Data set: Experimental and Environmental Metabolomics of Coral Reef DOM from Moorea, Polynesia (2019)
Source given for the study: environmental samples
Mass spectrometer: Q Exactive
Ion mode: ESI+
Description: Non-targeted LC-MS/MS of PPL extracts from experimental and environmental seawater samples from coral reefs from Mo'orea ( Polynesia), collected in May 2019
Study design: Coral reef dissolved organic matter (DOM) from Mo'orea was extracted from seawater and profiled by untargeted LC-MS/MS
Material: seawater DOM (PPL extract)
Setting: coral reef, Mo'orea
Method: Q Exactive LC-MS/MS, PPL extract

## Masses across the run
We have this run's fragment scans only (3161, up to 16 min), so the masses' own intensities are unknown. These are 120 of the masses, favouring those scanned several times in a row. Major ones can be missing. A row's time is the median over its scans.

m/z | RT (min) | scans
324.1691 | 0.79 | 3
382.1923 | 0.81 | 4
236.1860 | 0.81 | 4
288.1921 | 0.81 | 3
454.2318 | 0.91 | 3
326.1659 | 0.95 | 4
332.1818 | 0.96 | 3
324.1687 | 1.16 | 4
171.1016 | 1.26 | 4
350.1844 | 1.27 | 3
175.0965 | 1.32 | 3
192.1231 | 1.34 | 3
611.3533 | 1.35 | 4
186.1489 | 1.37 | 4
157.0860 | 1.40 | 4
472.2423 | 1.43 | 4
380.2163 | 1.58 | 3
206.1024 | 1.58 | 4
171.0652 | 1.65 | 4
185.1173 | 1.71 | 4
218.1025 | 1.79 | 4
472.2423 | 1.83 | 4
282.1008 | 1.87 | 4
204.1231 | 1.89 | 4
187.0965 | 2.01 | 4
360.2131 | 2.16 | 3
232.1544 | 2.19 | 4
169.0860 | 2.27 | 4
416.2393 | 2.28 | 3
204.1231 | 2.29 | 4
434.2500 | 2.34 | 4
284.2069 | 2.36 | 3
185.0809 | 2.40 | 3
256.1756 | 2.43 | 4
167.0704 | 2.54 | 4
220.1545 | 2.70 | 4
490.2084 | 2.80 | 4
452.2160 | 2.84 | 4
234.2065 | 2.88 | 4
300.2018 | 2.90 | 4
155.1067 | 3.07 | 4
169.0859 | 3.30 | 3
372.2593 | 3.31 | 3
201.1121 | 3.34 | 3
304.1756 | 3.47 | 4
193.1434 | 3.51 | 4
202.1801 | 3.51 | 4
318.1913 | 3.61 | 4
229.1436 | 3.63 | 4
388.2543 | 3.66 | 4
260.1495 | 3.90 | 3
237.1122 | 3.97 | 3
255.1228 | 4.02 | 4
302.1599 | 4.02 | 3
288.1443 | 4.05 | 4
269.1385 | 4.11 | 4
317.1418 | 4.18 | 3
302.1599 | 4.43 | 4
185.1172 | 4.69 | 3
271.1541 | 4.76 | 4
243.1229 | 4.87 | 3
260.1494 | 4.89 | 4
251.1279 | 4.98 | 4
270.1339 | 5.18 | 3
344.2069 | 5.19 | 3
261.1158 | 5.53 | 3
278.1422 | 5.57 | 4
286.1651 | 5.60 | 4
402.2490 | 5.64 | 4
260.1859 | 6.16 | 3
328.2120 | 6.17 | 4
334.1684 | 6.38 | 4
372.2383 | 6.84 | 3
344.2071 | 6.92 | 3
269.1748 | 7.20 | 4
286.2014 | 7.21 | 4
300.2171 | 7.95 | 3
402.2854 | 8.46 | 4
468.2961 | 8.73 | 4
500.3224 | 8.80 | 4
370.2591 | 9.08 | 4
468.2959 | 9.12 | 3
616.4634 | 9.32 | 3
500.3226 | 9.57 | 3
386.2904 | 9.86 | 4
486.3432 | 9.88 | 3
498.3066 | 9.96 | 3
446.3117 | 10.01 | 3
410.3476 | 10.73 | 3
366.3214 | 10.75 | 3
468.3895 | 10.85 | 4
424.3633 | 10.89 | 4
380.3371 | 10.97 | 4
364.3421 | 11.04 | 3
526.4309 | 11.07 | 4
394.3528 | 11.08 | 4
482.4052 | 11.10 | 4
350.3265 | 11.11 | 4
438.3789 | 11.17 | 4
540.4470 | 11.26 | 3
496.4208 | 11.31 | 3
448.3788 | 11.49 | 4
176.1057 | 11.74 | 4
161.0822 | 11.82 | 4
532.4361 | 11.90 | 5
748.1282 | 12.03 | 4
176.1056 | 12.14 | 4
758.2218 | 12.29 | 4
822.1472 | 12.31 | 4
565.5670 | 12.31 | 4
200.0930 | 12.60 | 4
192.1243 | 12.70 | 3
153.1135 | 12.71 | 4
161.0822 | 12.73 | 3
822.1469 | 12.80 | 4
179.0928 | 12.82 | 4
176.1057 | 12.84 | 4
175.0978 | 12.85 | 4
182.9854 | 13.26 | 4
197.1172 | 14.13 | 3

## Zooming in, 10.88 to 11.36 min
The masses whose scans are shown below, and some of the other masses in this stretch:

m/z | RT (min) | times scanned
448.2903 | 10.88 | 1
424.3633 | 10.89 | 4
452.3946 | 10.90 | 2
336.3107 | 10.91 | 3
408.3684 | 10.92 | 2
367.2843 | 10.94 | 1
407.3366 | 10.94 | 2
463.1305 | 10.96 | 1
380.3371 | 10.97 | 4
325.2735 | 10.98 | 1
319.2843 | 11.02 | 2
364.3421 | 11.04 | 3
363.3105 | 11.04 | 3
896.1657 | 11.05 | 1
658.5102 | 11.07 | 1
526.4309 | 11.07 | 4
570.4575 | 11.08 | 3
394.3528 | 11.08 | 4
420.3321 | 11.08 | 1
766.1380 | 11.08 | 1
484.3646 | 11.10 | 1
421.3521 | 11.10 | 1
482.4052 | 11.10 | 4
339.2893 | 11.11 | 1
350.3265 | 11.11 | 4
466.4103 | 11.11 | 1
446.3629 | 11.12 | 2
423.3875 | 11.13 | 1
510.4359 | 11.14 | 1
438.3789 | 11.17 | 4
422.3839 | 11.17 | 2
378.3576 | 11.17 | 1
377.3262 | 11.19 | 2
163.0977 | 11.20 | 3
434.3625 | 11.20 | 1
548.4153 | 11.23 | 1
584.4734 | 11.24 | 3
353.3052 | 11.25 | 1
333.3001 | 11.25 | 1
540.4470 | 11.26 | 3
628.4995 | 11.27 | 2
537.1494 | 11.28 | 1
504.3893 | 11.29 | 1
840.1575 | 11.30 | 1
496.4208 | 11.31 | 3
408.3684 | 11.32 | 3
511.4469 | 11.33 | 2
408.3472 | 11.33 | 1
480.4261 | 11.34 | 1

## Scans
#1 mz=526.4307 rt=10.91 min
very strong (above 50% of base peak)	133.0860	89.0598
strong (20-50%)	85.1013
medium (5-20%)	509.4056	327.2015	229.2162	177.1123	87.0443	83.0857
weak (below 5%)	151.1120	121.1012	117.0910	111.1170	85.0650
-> Ion C27H60NO8+, likely [M+NH4]+ of C27H56O8; structure open. Confidence 0.93.
Ranked candidates for C27H56O8 [M+NH4]+: CCCCCCCCCCCCCOCCOCCOCCOCCOCCOCCOCCO 19%; CCCCCCCCCCCC(C)OCCOCCOCCOCCOCCOCCOCCO (in silico) 10%; none of these 71%
Assigned peaks: 83.0857 C6H11+; 85.0650 C5H9O+; 85.1013 C6H13+; 87.0443 C4H7O2+; 111.1170 C8H15+; 117.0910 C6H13O2+; 151.1120 C10H15O+; 229.2162 C14H29O2+; 327.2015 C14H31O8+; 509.4056 C27H57O8+

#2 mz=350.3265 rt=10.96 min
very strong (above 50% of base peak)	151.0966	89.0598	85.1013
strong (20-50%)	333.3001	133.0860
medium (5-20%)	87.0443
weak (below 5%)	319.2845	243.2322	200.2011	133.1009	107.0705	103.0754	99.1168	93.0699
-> [M+NH4]+ of C19H40O4; a weak lead is 2-[2-(2-tridecoxyethoxy)ethoxy]ethanol, CCCCCCCCCCCCCOCCOCCOCCO or something close to it. Confidence 0.56.
Assigned peaks: 85.1013 C6H13+; 87.0443 C4H7O2+; 93.0699 C7H9+; 107.0705 C4H11O3+; 151.0966 C6H15O4+; 333.3001 C19H41O4+

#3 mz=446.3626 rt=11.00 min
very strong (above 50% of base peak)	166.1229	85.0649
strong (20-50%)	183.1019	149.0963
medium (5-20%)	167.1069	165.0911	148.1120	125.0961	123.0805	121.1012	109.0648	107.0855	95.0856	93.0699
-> Ion formula C28H48NO3+; adduct and structure open. Confidence 0.91.
Assigned peaks: 85.0649 C5H9O+; 93.0699 C7H9+; 95.0856 C7H11+; 107.0855 C8H11+; 109.0648 C7H9O+; 125.0961 C8H13O+; 148.1120 C10H14N+; 165.0911 C10H13O2+; 166.1229 C10H16NO+; 167.1069 C10H15O2+; 183.1019 C10H15O3+

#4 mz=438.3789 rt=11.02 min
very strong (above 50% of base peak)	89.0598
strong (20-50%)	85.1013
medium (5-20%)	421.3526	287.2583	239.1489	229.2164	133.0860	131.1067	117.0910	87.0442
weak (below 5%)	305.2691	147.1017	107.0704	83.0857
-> Ion C23H52NO6+, likely [M+NH4]+ of C23H48O6; structure open. Confidence 0.99.
Assigned peaks: 83.0857 C6H11+; 85.1013 C6H13+; 87.0442 C4H7O2+; 107.0704 C4H11O3+; 117.0910 C6H13O2+; 131.1067 C7H15O2+; 147.1017 C7H15O3+; 229.2164 C14H29O2+; 239.1489 C10H23O6+; 305.2691 C17H37O4+; 421.3526 C23H49O6+

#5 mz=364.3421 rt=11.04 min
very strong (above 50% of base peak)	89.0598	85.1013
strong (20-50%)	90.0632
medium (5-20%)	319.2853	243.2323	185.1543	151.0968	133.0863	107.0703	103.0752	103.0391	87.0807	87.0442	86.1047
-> Ion C20H46NO4+, likely [M+NH4]+ of C20H42O4; structure open. Confidence 0.75.
Ranked candidates for C20H42O4 [M+NH4]+: 2-[2-(2-tetradecoxyethoxy)ethoxy]ethanol, CCCCCCCCCCCCCCOCCOCCOCCO 11%; none of these 89%
Assigned peaks: 85.1013 C6H13+; 87.0442 C4H7O2+; 87.0807 C5H11O+; 103.0391 C4H7O3+; 103.0752 C5H11O2+; 107.0703 C4H11O3+; 151.0968 C6H15O4+; 185.1543 C11H21O2+; 319.2853 C18H39O4+

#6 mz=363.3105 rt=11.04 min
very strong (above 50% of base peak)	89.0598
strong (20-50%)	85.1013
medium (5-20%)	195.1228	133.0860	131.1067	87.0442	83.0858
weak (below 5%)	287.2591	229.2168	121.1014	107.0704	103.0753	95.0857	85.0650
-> [M+H]+ of C20H42O5; a weak lead is 3,6,9,12-Tetraoxatetracosan-1-ol, CCCCCCCCCCCCOCCOCCOCCOCCO or something close to it. Confidence 0.56.
Ranked candidates for C20H42O5 [M+H]+: 3,6,9,12-Tetraoxatetracosan-1-ol, CCCCCCCCCCCCOCCOCCOCCOCCO 29%; 2-[2-[2-[2-(3-methylundecoxy)ethoxy]ethoxy]ethoxy]ethanol, CCCCCCCCC(C)CCOCCOCCOCCOCCO 3%; none of these 68%
Assigned peaks: 83.0858 C6H11+; 85.1013 C6H13+; 87.0442 C4H7O2+; 131.1067 C7H15O2+; 195.1228 C8H19O5+; 229.2168 C14H29O2+

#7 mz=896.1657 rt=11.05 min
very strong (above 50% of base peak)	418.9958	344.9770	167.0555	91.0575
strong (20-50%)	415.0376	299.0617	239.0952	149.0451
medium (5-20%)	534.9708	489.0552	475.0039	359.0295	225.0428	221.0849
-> Unknown.

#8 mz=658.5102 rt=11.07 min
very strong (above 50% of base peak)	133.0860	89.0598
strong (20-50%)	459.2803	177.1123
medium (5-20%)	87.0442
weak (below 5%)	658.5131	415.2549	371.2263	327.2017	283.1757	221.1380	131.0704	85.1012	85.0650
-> Ion C33H72NO11+, likely [M+NH4]+ of C33H68O11; structure open. Confidence 0.78.
Ranked candidates for C33H68O11 [M+NH4]+: C13-Alcohol-10-ethoxylate, CCCCCCCCCCCCCOCCOCCOCCOCCOCCOCCOCCOCCOCCOCCO 23%; CCCCCCCCCCCC(C)OCCOCCOCCOCCOCCOCCOCCOCCOCCOCCO 20%; CC(C)CCCCCCCCCCOCCOCCOCCOCCOCCOCCOCCOCCOCCOCCO 5%; none of these 52%
Assigned peaks: 87.0442 C4H7O2+; 89.0598 C4H9O2+; 177.1123 C8H17O4+; 459.2803 C20H43O11+; 658.5131 precursor

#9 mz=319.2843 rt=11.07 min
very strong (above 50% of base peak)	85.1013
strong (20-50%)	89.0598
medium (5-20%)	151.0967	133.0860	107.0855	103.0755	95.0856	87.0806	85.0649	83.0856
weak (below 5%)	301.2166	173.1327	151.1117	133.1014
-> Ion C18H39O4+, likely [M+H]+ of C18H38O4; structure open. Confidence 0.92.
Ranked candidates for C18H38O4 [M+H]+: Triethylene Glycol Monododecyl Ether, CCCCCCCCCCCCOCCOCCOCCO 18%; 2-[2-[2-(3-methylundecoxy)ethoxy]ethoxy]ethanol, CCCCCCCCC(C)CCOCCOCCOCCO 4%; none of these 78%
Assigned peaks: 83.0856 C6H11+; 85.0649 C5H9O+; 85.1013 C6H13+; 87.0806 C5H11O+; 95.0856 C7H11+; 103.0755 C5H11O2+; 107.0855 C8H11+; 151.0967 C6H15O4+; 151.1117 C10H15O+

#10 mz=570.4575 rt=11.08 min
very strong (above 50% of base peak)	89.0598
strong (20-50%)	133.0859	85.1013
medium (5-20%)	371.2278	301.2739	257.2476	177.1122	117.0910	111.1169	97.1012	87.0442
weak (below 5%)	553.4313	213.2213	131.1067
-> Ion C29H64NO9+, likely [M+NH4]+ of C29H60O9; structure open. Confidence 1.00.
Ranked candidates for C29H60O9 [M+NH4]+: CCCCCCCCCCCCCOCCOCCOCCOCCOCCOCCOCCOCCO 24%; CCCCCCCCCCCCOCCOCCOCCOCCOCCOCCOCCOCCOC 4%; CC(C)CCCCCCCCCCOCCOCCOCCOCCOCCOCCOCCOCCO 3%; none of these 69%
Assigned peaks: 85.1013 C6H13+; 87.0442 C4H7O2+; 89.0598 C4H9O2+; 97.1012 C7H13+; 111.1169 C8H15+; 117.0910 C6H13O2+; 131.1067 C7H15O2+; 177.1122 C8H17O4+; 213.2213 C14H29O+; 257.2476 C16H33O2+; 301.2739 C18H37O3+; 371.2278 C16H35O9+

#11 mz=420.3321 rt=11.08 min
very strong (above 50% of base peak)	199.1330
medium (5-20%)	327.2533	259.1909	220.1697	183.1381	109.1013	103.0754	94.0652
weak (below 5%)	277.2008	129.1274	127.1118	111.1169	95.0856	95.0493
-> [M+NH4]+ of C22H42O6; a weak lead is Bis(2-butoxyethyl) decanedioate, CCCCOCCOC(=O)CCCCCCCCC(=O)OCCOCCCC or something close to it. Confidence 0.55.
Assigned peaks: 103.0754 C5H11O2+; 109.1013 C8H13+; 111.1169 C8H15+; 127.1118 C8H15O+; 183.1381 C11H19O2+; 199.1330 C11H19O3+; 220.1697 C14H22NO+; 259.1909 C14H27O4+; 327.2533 C19H35O4+

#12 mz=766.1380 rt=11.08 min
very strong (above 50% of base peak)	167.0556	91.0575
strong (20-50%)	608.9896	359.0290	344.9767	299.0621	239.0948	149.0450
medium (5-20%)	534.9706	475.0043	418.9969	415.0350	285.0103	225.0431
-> Likely siloxane background ion. Confidence 0.95.

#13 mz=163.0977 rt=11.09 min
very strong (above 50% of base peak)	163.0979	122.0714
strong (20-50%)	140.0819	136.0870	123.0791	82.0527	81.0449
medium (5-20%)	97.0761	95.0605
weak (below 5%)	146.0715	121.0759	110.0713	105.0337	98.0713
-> Ion formula C8H11N4+; adduct and structure open. Confidence 1.00.
Assigned peaks: 81.0449 C4H5N2+; 95.0605 C5H7N2+; 97.0761 C5H9N2+; 122.0714 C6H8N3+; 136.0870 C7H10N3+; 163.0979 precursor

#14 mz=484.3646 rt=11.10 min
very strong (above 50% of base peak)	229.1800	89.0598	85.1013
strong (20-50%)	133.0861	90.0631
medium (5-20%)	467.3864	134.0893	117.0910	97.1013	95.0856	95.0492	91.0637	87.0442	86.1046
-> Ion C27H50NO6+, likely [M+NH4]+ of C27H46O6; structure open. A better scan would help confirm this. Confidence 0.77.
Assigned peaks: 85.1013 C6H13+; 87.0442 C4H7O2+; 95.0492 C6H7O+; 95.0856 C7H11+; 97.1013 C7H13+; 117.0910 C6H13O2+; 229.1800 C13H25O3+

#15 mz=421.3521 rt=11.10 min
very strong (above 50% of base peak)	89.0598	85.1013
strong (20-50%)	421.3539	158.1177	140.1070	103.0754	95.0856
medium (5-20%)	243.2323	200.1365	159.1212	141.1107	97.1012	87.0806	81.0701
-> Comes out with scan 4, and together they fit one molecule, C23H48O6, as [M+NH4]+ there and [M+H]+ here. That would make the ion C23H49O6+.
Assigned peaks: 81.0701 C6H9+; 85.1013 C6H13+; 87.0806 C5H11O+; 95.0856 C7H11+; 97.1012 C7H13+; 103.0754 C5H11O2+; 243.2323 C15H31O2+; 421.3539 precursor

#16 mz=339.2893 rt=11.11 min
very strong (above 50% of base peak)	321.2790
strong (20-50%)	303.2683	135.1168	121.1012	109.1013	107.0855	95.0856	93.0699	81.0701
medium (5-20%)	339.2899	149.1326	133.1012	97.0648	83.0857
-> Level 3: related to FA 20:2, with +CH2O (+30.0106 Da). 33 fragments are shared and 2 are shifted. Likely C21H38O3, observed as [M+H]+. Treat the relationship as a lead only.
Assigned peaks: 81.0701 C6H9+; 83.0857 C6H11+; 93.0699 C7H9+; 95.0856 C7H11+; 97.0648 C6H9O+; 107.0855 C8H11+; 109.1013 C8H13+; 135.1168 C10H15+; 149.1326 C11H17+; 303.2683 C21H35O+; 321.2790 C21H37O2+; 339.2899 precursor

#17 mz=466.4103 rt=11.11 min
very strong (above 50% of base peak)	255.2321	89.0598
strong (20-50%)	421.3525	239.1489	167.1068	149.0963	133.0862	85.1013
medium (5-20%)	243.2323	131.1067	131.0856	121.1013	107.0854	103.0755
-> Ion C25H56NO6+, likely [M+NH4]+ of C25H52O6; structure open. A better scan would help confirm this. Confidence 0.90.
Ranked candidates for C25H52O6 [M+NH4]+: CCCCCCCCCCCCOCCOCCOCC(C)OCC(C)OCC(C)O (in silico) 9%; CCCCCCCCCCCCOCC(C)OCC(C)OCC(C)OCCOCCO 5%; none of these 86%
Assigned peaks: 85.1013 C6H13+; 103.0755 C5H11O2+; 107.0854 C8H11+; 131.0856 C10H11+; 131.1067 C7H15O2+; 167.1068 C10H15O2+; 239.1489 C10H23O6+; 243.2323 C15H31O2+; 255.2321 C16H31O2+; 421.3525 C23H49O6+

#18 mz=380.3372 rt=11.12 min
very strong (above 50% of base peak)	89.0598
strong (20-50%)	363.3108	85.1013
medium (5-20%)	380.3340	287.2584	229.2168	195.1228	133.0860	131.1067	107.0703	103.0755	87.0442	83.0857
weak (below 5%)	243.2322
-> Elutes with scan 6, and together they fit one molecule, C20H42O5, as [M+H]+ there and [M+NH4]+ here. 3,6,9,12-Tetraoxatetracosan-1-ol, CCCCCCCCCCCCOCCOCCOCCOCCO or a close isomer (C20H42O5, [M+NH4]+). Confidence 0.92.
Ranked candidates for C20H42O5 [M+NH4]+: 3,6,9,12-Tetraoxatetracosan-1-ol, CCCCCCCCCCCCOCCOCCOCCOCCO 33%; CCCCCCCCCCOCCOCCOCC(C)OCC(C)O (in silico) 7%; none of these 60%
Assigned peaks: 83.0857 C6H11+; 85.1013 C6H13+; 87.0442 C4H7O2+; 103.0755 C5H11O2+; 107.0703 C4H11O3+; 131.1067 C7H15O2+; 195.1228 C8H19O5+; 287.2584 C17H35O3+; 363.3108 C20H43O5+; 380.3340 precursor

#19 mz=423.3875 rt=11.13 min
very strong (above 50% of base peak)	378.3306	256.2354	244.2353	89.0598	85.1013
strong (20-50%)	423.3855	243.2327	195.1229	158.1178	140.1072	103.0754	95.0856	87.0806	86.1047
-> Tentative composition C23H52NO5+. What was isolated is the M+1 isotope of that ion. Confidence 0.65.

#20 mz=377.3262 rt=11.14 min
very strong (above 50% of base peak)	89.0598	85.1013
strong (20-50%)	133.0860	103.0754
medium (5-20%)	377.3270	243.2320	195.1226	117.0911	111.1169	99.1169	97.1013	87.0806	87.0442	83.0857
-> Ion C21H45O5+, likely [M+H]+ of C21H44O5; structure open. Confidence 1.00.
Assigned peaks: 83.0857 C6H11+; 85.1013 C6H13+; 87.0442 C4H7O2+; 87.0806 C5H11O+; 97.1013 C7H13+; 99.1169 C7H15+; 103.0754 C5H11O2+; 111.1169 C8H15+; 117.0911 C6H13O2+; 195.1226 C8H19O5+; 243.2320 C15H31O2+; 377.3270 precursor

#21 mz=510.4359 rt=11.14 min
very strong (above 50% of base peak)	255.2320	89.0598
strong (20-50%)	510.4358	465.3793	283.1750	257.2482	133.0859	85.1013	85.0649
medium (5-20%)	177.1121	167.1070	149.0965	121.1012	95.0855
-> Ion C27H60NO7+, likely [M+NH4]+ of C27H56O7; structure open. A better scan would help confirm this. Confidence 0.87.
Ranked candidates for C27H56O7 [M+NH4]+: CCCCCCCCCCCCOCC(C)OCC(C)OCC(C)OCCOCCOCCO 15%; CCCCCCCCCCCCCCCOCCOCCOCCOCCOCCOCCO 4%; none of these 81%
Assigned peaks: 85.0649 C5H9O+; 85.1013 C6H13+; 95.0855 C7H11+; 167.1070 C10H15O2+; 255.2320 C16H31O2+; 257.2482 C16H33O2+; 283.1750 C12H27O7+; 465.3793 C25H53O7+; 510.4358 precursor

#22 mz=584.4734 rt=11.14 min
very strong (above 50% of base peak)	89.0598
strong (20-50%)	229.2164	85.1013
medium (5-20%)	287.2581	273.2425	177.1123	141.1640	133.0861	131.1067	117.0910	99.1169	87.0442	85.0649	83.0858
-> [M+NH4]+ of C30H62O9; a weak lead is CCCCCCCCCCCCCCOCCOCCOCCOCCOCCOCCOCCOCCO or something close to it. Confidence 0.50.
Assigned peaks: 83.0858 C6H11+; 85.0649 C5H9O+; 85.1013 C6H13+; 87.0442 C4H7O2+; 89.0598 C4H9O2+; 99.1169 C7H15+; 117.0910 C6H13O2+; 131.1067 C7H15O2+; 141.1640 C10H21+; 177.1123 C8H17O4+; 229.2164 C14H29O2+; 273.2425 C16H33O3+; 287.2581 C17H35O3+

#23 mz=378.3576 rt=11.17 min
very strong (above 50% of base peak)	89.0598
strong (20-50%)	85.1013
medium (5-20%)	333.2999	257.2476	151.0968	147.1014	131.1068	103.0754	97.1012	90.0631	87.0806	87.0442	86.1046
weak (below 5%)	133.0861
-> [M+NH4]+ of C21H44O4; a weak lead is 2-[2-(2-pentadecoxyethoxy)ethoxy]ethanol, CCCCCCCCCCCCCCCOCCOCCOCCO or something close to it. Confidence 0.51.
Ranked candidates for C21H44O4 [M+NH4]+: 2-[2-(2-pentadecoxyethoxy)ethoxy]ethanol, CCCCCCCCCCCCCCCOCCOCCOCCO 28%; none of these 72%
Assigned peaks: 85.1013 C6H13+; 87.0442 C4H7O2+; 87.0806 C5H11O+; 97.1012 C7H13+; 103.0754 C5H11O2+; 131.1068 C7H15O2+; 147.1014 C7H15O3+; 151.0968 C6H15O4+; 333.2999 C19H41O4+

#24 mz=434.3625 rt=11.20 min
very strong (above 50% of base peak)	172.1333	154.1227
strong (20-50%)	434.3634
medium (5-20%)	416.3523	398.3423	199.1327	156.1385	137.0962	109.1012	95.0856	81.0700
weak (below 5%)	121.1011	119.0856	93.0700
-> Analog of FA 18:2 amide of gamma-aminobutyric acid; mass difference +68.0626, +C5H8. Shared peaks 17, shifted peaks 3. So [M+H]+ of C27H47NO3. The formula is firmer than the structure.
Assigned peaks: 81.0700 C6H9+; 93.0700 C7H9+; 95.0856 C7H11+; 109.1012 C8H13+; 119.0856 C9H11+; 154.1227 C9H16NO+; 172.1333 C9H18NO2+; 434.3634 precursor

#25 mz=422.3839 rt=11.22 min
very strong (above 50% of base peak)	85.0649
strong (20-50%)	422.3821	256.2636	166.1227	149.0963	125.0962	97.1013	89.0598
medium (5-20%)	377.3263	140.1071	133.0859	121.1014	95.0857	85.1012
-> Tentative composition C23H52NO5+. A better scan would help confirm this. Confidence 0.62.
Assigned peaks: 85.0649 C5H9O+; 85.1012 C6H13+; 95.0857 C7H11+; 97.1013 C7H13+; 125.0962 C8H13O+; 166.1227 C10H16NO+; 377.3263 C21H45O5+; 422.3821 precursor

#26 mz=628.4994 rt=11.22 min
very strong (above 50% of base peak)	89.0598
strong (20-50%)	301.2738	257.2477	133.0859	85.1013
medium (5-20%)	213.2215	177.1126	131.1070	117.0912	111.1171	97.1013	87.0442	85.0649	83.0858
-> [M+NH4]+ of C32H66O10; a weak lead is CCCCCCCCCCCCCCOCCOCCOCCOCCOCCOCCOCCOCCOCCO or something close to it. Confidence 0.52.
Assigned peaks: 83.0858 C6H11+; 85.0649 C5H9O+; 85.1013 C6H13+; 87.0442 C4H7O2+; 89.0598 C4H9O2+; 97.1013 C7H13+; 111.1171 C8H15+; 117.0912 C6H13O2+; 131.1070 C7H15O2+; 177.1126 C8H17O4+; 213.2215 C14H29O+; 257.2477 C16H33O2+; 301.2738 C18H37O3+

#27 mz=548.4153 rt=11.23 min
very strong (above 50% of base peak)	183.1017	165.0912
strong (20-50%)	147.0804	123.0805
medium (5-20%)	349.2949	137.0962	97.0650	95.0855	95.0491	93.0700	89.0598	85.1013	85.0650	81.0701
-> Ion formula C27H59NNaO8+; adduct and structure open. Another ion of the same compound would help confirm this. Confidence 0.92.
Assigned peaks: 81.0701 C6H9+; 85.0650 C5H9O+; 85.1013 C6H13+; 93.0700 C7H9+; 95.0491 C6H7O+; 95.0855 C7H11+; 97.0650 C6H9O+; 137.0962 C9H13O+; 147.0804 C10H11O+; 165.0912 C10H13O2+; 183.1017 C10H15O3+; 349.2949 C19H41O5+

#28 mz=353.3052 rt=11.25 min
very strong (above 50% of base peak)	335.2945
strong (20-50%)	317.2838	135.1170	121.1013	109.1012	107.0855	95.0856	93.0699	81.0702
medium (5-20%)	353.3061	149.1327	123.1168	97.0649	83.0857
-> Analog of FA 20:2; mass difference +44.0262, +C2H4O. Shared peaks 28, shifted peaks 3. Ion C22H41O3+, neutral C22H40O3. The link is tentative.
Assigned peaks: 81.0702 C6H9+; 83.0857 C6H11+; 93.0699 C7H9+; 95.0856 C7H11+; 97.0649 C6H9O+; 107.0855 C8H11+; 109.1012 C8H13+; 123.1168 C9H15+; 135.1170 C10H15+; 149.1327 C11H17+; 317.2838 C22H37O+; 335.2945 C22H39O2+; 353.3061 precursor

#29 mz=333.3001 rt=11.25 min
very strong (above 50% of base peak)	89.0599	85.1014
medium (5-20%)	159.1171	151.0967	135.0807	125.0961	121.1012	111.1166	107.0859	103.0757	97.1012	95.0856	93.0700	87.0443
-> Ion C19H41O4+, likely [M+H]+ of C19H40O4; structure open. Confidence 0.93. Class: Organooxygen compounds.
Ranked candidates for C19H40O4 [M+H]+: 2-[2-(2-tridecoxyethoxy)ethoxy]ethanol, CCCCCCCCCCCCCOCCOCCOCCO 21%; none of these 79%
Assigned peaks: 85.1014 C6H13+; 87.0443 C4H7O2+; 93.0700 C7H9+; 95.0856 C7H11+; 97.1012 C7H13+; 103.0757 C5H11O2+; 107.0859 C8H11+; 111.1166 C8H15+; 125.0961 C8H13O+; 151.0967 C6H15O4+

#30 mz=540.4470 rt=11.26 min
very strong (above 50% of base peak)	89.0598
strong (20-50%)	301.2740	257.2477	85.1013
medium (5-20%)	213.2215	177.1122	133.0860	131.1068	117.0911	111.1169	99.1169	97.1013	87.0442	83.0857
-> [M+NH4]+ of C28H58O8; a weak lead is CCCCCCCCCCCCCCOCCOCCOCCOCCOCCOCCOCCO or something close to it. Confidence 0.52.
Ranked candidates for C28H58O8 [M+NH4]+: CCCCCCCCCCCCCCOCCOCCOCCOCCOCCOCCOCCO 16%; CCCCCCCCCCCCOCC(C)OCC(C)OCCOCCOCCOCCOCCO 6%; none of these 78%
Assigned peaks: 83.0857 C6H11+; 85.1013 C6H13+; 87.0442 C4H7O2+; 97.1013 C7H13+; 99.1169 C7H15+; 111.1169 C8H15+; 117.0911 C6H13O2+; 131.1068 C7H15O2+; 213.2215 C14H29O+; 257.2477 C16H33O2+

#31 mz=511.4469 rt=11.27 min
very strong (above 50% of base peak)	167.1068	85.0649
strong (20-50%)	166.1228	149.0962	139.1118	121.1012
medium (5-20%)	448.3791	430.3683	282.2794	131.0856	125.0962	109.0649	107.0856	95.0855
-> Tentative composition C30H59N2O4+. Confidence 0.65.
Assigned peaks: 85.0649 C5H9O+; 95.0855 C7H11+; 107.0856 C8H11+; 109.0649 C7H9O+; 125.0962 C8H13O+; 131.0856 C10H11+; 139.1118 C9H15O+; 166.1228 C10H16NO+; 167.1068 C10H15O2+; 282.2794 C18H36NO+; 430.3683 C28H48NO2+; 448.3791 C28H50NO3+

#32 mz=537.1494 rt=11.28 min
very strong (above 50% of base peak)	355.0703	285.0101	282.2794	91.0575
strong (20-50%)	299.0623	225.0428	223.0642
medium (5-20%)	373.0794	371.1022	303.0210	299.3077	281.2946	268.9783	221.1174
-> Likely siloxane background ion. Confidence 0.95.

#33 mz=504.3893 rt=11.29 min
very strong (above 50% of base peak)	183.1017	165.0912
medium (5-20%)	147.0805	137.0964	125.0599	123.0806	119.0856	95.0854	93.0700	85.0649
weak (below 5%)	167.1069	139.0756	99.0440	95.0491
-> Tentative composition C25H55NNaO7+. Another ion of the same compound would help confirm this. Confidence 0.76.
Assigned peaks: 85.0649 C5H9O+; 93.0700 C7H9+; 95.0491 C6H7O+; 95.0854 C7H11+; 99.0440 C5H7O2+; 119.0856 C9H11+; 125.0599 C7H9O2+; 137.0964 C9H13O+; 139.0756 C8H11O2+; 147.0805 C10H11O+; 165.0912 C10H13O2+; 167.1069 C10H15O2+; 183.1017 C10H15O3+

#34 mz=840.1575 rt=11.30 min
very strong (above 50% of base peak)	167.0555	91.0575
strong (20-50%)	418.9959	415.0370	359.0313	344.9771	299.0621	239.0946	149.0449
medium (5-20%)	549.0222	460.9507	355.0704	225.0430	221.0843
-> Likely siloxane background ion. Confidence 0.95.

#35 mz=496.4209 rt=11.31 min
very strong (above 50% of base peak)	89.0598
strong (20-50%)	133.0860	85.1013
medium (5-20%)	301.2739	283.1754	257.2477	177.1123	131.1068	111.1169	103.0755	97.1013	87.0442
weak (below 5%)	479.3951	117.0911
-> Ion C26H58NO7+, likely [M+NH4]+ of C26H54O7; structure open. A better scan would help confirm this. Confidence 0.85.
Ranked candidates for C26H54O7 [M+NH4]+: 3,6,9,12,15,18-Hexaoxadotriacontan-1-ol, CCCCCCCCCCCCCCOCCOCCOCCOCCOCCOCCO 28%; CCCCCCCCCCCCC(C)OCCOCCOCCOCCOCCOCCO (in silico) 5%; none of these 67%
Assigned peaks: 85.1013 C6H13+; 87.0442 C4H7O2+; 97.1013 C7H13+; 103.0755 C5H11O2+; 111.1169 C8H15+; 117.0911 C6H13O2+; 131.1068 C7H15O2+; 257.2477 C16H33O2+; 283.1754 C12H27O7+; 479.3951 C26H55O7+

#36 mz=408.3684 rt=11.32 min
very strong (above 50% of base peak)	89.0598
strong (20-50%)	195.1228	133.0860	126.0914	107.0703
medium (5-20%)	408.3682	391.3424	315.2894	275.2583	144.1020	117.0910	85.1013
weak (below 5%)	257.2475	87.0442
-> Tentative composition C22H50NO5+. Confidence 0.84.
Assigned peaks: 85.1013 C6H13+; 87.0442 C4H7O2+; 107.0703 C4H11O3+; 117.0910 C6H13O2+; 195.1228 C8H19O5+; 275.2583 C16H35O3+; 315.2894 C19H39O3+; 391.3424 C22H47O5+; 408.3682 precursor

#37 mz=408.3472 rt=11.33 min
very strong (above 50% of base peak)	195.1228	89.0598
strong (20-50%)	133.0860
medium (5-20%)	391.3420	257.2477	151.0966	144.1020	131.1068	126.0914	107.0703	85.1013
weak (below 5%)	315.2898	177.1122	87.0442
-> Tentative composition C25H46NO3+. Confidence 0.76.
Assigned peaks: 85.1013 C6H13+; 87.0442 C4H7O2+; 107.0703 C4H11O3+; 126.0914 C7H12NO+; 131.1068 C7H15O2+; 144.1020 C7H14NO2+; 257.2477 C16H33O2+; 315.2898 C19H39O3+

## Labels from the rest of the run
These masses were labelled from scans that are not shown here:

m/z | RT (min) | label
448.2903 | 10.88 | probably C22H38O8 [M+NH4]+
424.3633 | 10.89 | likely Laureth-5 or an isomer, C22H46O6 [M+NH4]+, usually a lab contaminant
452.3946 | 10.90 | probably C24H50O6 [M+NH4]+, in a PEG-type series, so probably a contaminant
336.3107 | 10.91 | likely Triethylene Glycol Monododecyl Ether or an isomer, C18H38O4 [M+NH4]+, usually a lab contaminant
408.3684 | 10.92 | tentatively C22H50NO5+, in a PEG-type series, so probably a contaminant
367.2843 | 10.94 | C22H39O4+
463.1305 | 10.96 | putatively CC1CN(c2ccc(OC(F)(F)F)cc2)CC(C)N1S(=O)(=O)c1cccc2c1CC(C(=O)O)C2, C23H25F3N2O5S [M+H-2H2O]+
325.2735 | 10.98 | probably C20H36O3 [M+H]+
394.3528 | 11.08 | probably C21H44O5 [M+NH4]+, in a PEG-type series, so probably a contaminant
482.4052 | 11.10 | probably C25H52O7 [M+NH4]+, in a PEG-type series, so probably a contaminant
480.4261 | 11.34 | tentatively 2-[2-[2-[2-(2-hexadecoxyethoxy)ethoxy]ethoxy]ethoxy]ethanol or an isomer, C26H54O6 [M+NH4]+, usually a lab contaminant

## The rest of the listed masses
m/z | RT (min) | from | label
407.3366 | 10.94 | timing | probably [M+H]+ of the molecule that gives 424.3633 (likely Laureth-5 or an isomer), usually a lab contaminant
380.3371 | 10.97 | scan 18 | 3,6,9,12-Tetraoxatetracosan-1-ol or an isomer, C20H42O5 [M+NH4]+, usually a lab contaminant
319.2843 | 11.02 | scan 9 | probably C18H38O4 [M+H]+
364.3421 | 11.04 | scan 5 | probably C20H42O4 [M+NH4]+, in a PEG-type series, so probably a contaminant
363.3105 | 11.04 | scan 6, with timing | probably [M+H]+ of the molecule that gives 380.3371 (3,6,9,12-Tetraoxatetracosan-1-ol or an isomer), usually a lab contaminant
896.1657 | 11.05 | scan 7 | unassigned
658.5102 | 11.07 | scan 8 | probably C33H68O11 [M+NH4]+
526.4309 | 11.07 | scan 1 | probably C27H56O8 [M+NH4]+, in a PEG-type series, so probably a contaminant
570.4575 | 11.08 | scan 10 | probably C29H60O9 [M+NH4]+, in a PEG-type series, so probably a contaminant
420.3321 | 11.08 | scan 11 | tentatively Bis(2-butoxyethyl) decanedioate or an isomer, C22H42O6 [M+NH4]+, usually a lab contaminant
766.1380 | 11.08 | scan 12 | probably a siloxane background ion
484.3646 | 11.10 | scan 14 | probably C27H46O6 [M+NH4]+
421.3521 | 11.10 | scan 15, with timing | probably [M+H]+ of the molecule that gives 438.3789 (C23H48O6), in a PEG-type series, so probably a contaminant
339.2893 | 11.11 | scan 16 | probably C21H38O3 [M+H]+
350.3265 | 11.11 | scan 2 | tentatively 2-[2-(2-tridecoxyethoxy)ethoxy]ethanol or an isomer, C19H40O4 [M+NH4]+, usually a lab contaminant
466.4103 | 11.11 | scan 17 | probably C25H52O6 [M+NH4]+, in a PEG-type series, so probably a contaminant
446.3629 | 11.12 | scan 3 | C28H48NO3+
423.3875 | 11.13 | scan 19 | perhaps an isotope peak of C23H52NO5+
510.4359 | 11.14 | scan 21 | probably C27H56O7 [M+NH4]+, in a PEG-type series, so probably a contaminant
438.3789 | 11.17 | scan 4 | probably C23H48O6 [M+NH4]+, in a PEG-type series, so probably a contaminant
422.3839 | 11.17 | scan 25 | tentatively C23H52NO5+, in a PEG-type series, so probably a contaminant
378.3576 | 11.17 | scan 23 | tentatively 2-[2-(2-pentadecoxyethoxy)ethoxy]ethanol or an isomer, C21H44O4 [M+NH4]+, usually a lab contaminant
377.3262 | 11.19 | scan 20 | probably C21H44O5 [M+H]+
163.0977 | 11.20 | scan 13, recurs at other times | C8H11N4+ (perhaps background, or a peak's tail)
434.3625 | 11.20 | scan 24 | probably C27H47NO3 [M+H]+
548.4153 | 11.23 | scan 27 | probably C27H59NNaO8+
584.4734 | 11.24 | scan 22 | tentatively CCCCCCCCCCCCCCOCCOCCOCCOCCOCCOCCOCCOCCO or an isomer, C30H62O9 [M+NH4]+, usually a lab contaminant
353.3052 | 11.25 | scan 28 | C22H41O3+
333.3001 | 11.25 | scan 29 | probably C19H40O4 [M+H]+
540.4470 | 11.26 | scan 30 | tentatively CCCCCCCCCCCCCCOCCOCCOCCOCCOCCOCCOCCO or an isomer, C28H58O8 [M+NH4]+, usually a lab contaminant
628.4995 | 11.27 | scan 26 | tentatively CCCCCCCCCCCCCCOCCOCCOCCOCCOCCOCCOCCOCCOCCO or an isomer, C32H66O10 [M+NH4]+, usually a lab contaminant
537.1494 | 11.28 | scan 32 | probably a siloxane background ion
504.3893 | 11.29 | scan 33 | tentatively C25H55NNaO7+
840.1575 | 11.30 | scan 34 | probably a siloxane background ion
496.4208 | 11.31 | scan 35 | probably C26H54O7 [M+NH4]+, in a PEG-type series, so probably a contaminant
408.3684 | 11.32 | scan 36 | tentatively C22H50NO5+, in a PEG-type series, so probably a contaminant
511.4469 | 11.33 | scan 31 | tentatively C30H59N2O4+
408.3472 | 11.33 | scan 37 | tentatively C25H46NO3+

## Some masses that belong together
- At 10.89 min, 2 masses probably come from one molecule, likely Laureth-5 or an isomer (C22H46O6), usually a lab contaminant: 424.3633 [M+NH4]+ and 407.3366 [M+H]+.
- At 10.97 min, 2 masses probably come from one molecule, 3,6,9,12-Tetraoxatetracosan-1-ol or an isomer (C20H42O5), usually a lab contaminant: 380.3371 [M+NH4]+ and 363.3105 [M+H]+.
- At 11.17 min, 2 masses probably come from one molecule, C23H48O6, in a PEG-type series, so probably a contaminant: 438.3789 [M+NH4]+ and 421.3521 [M+H]+.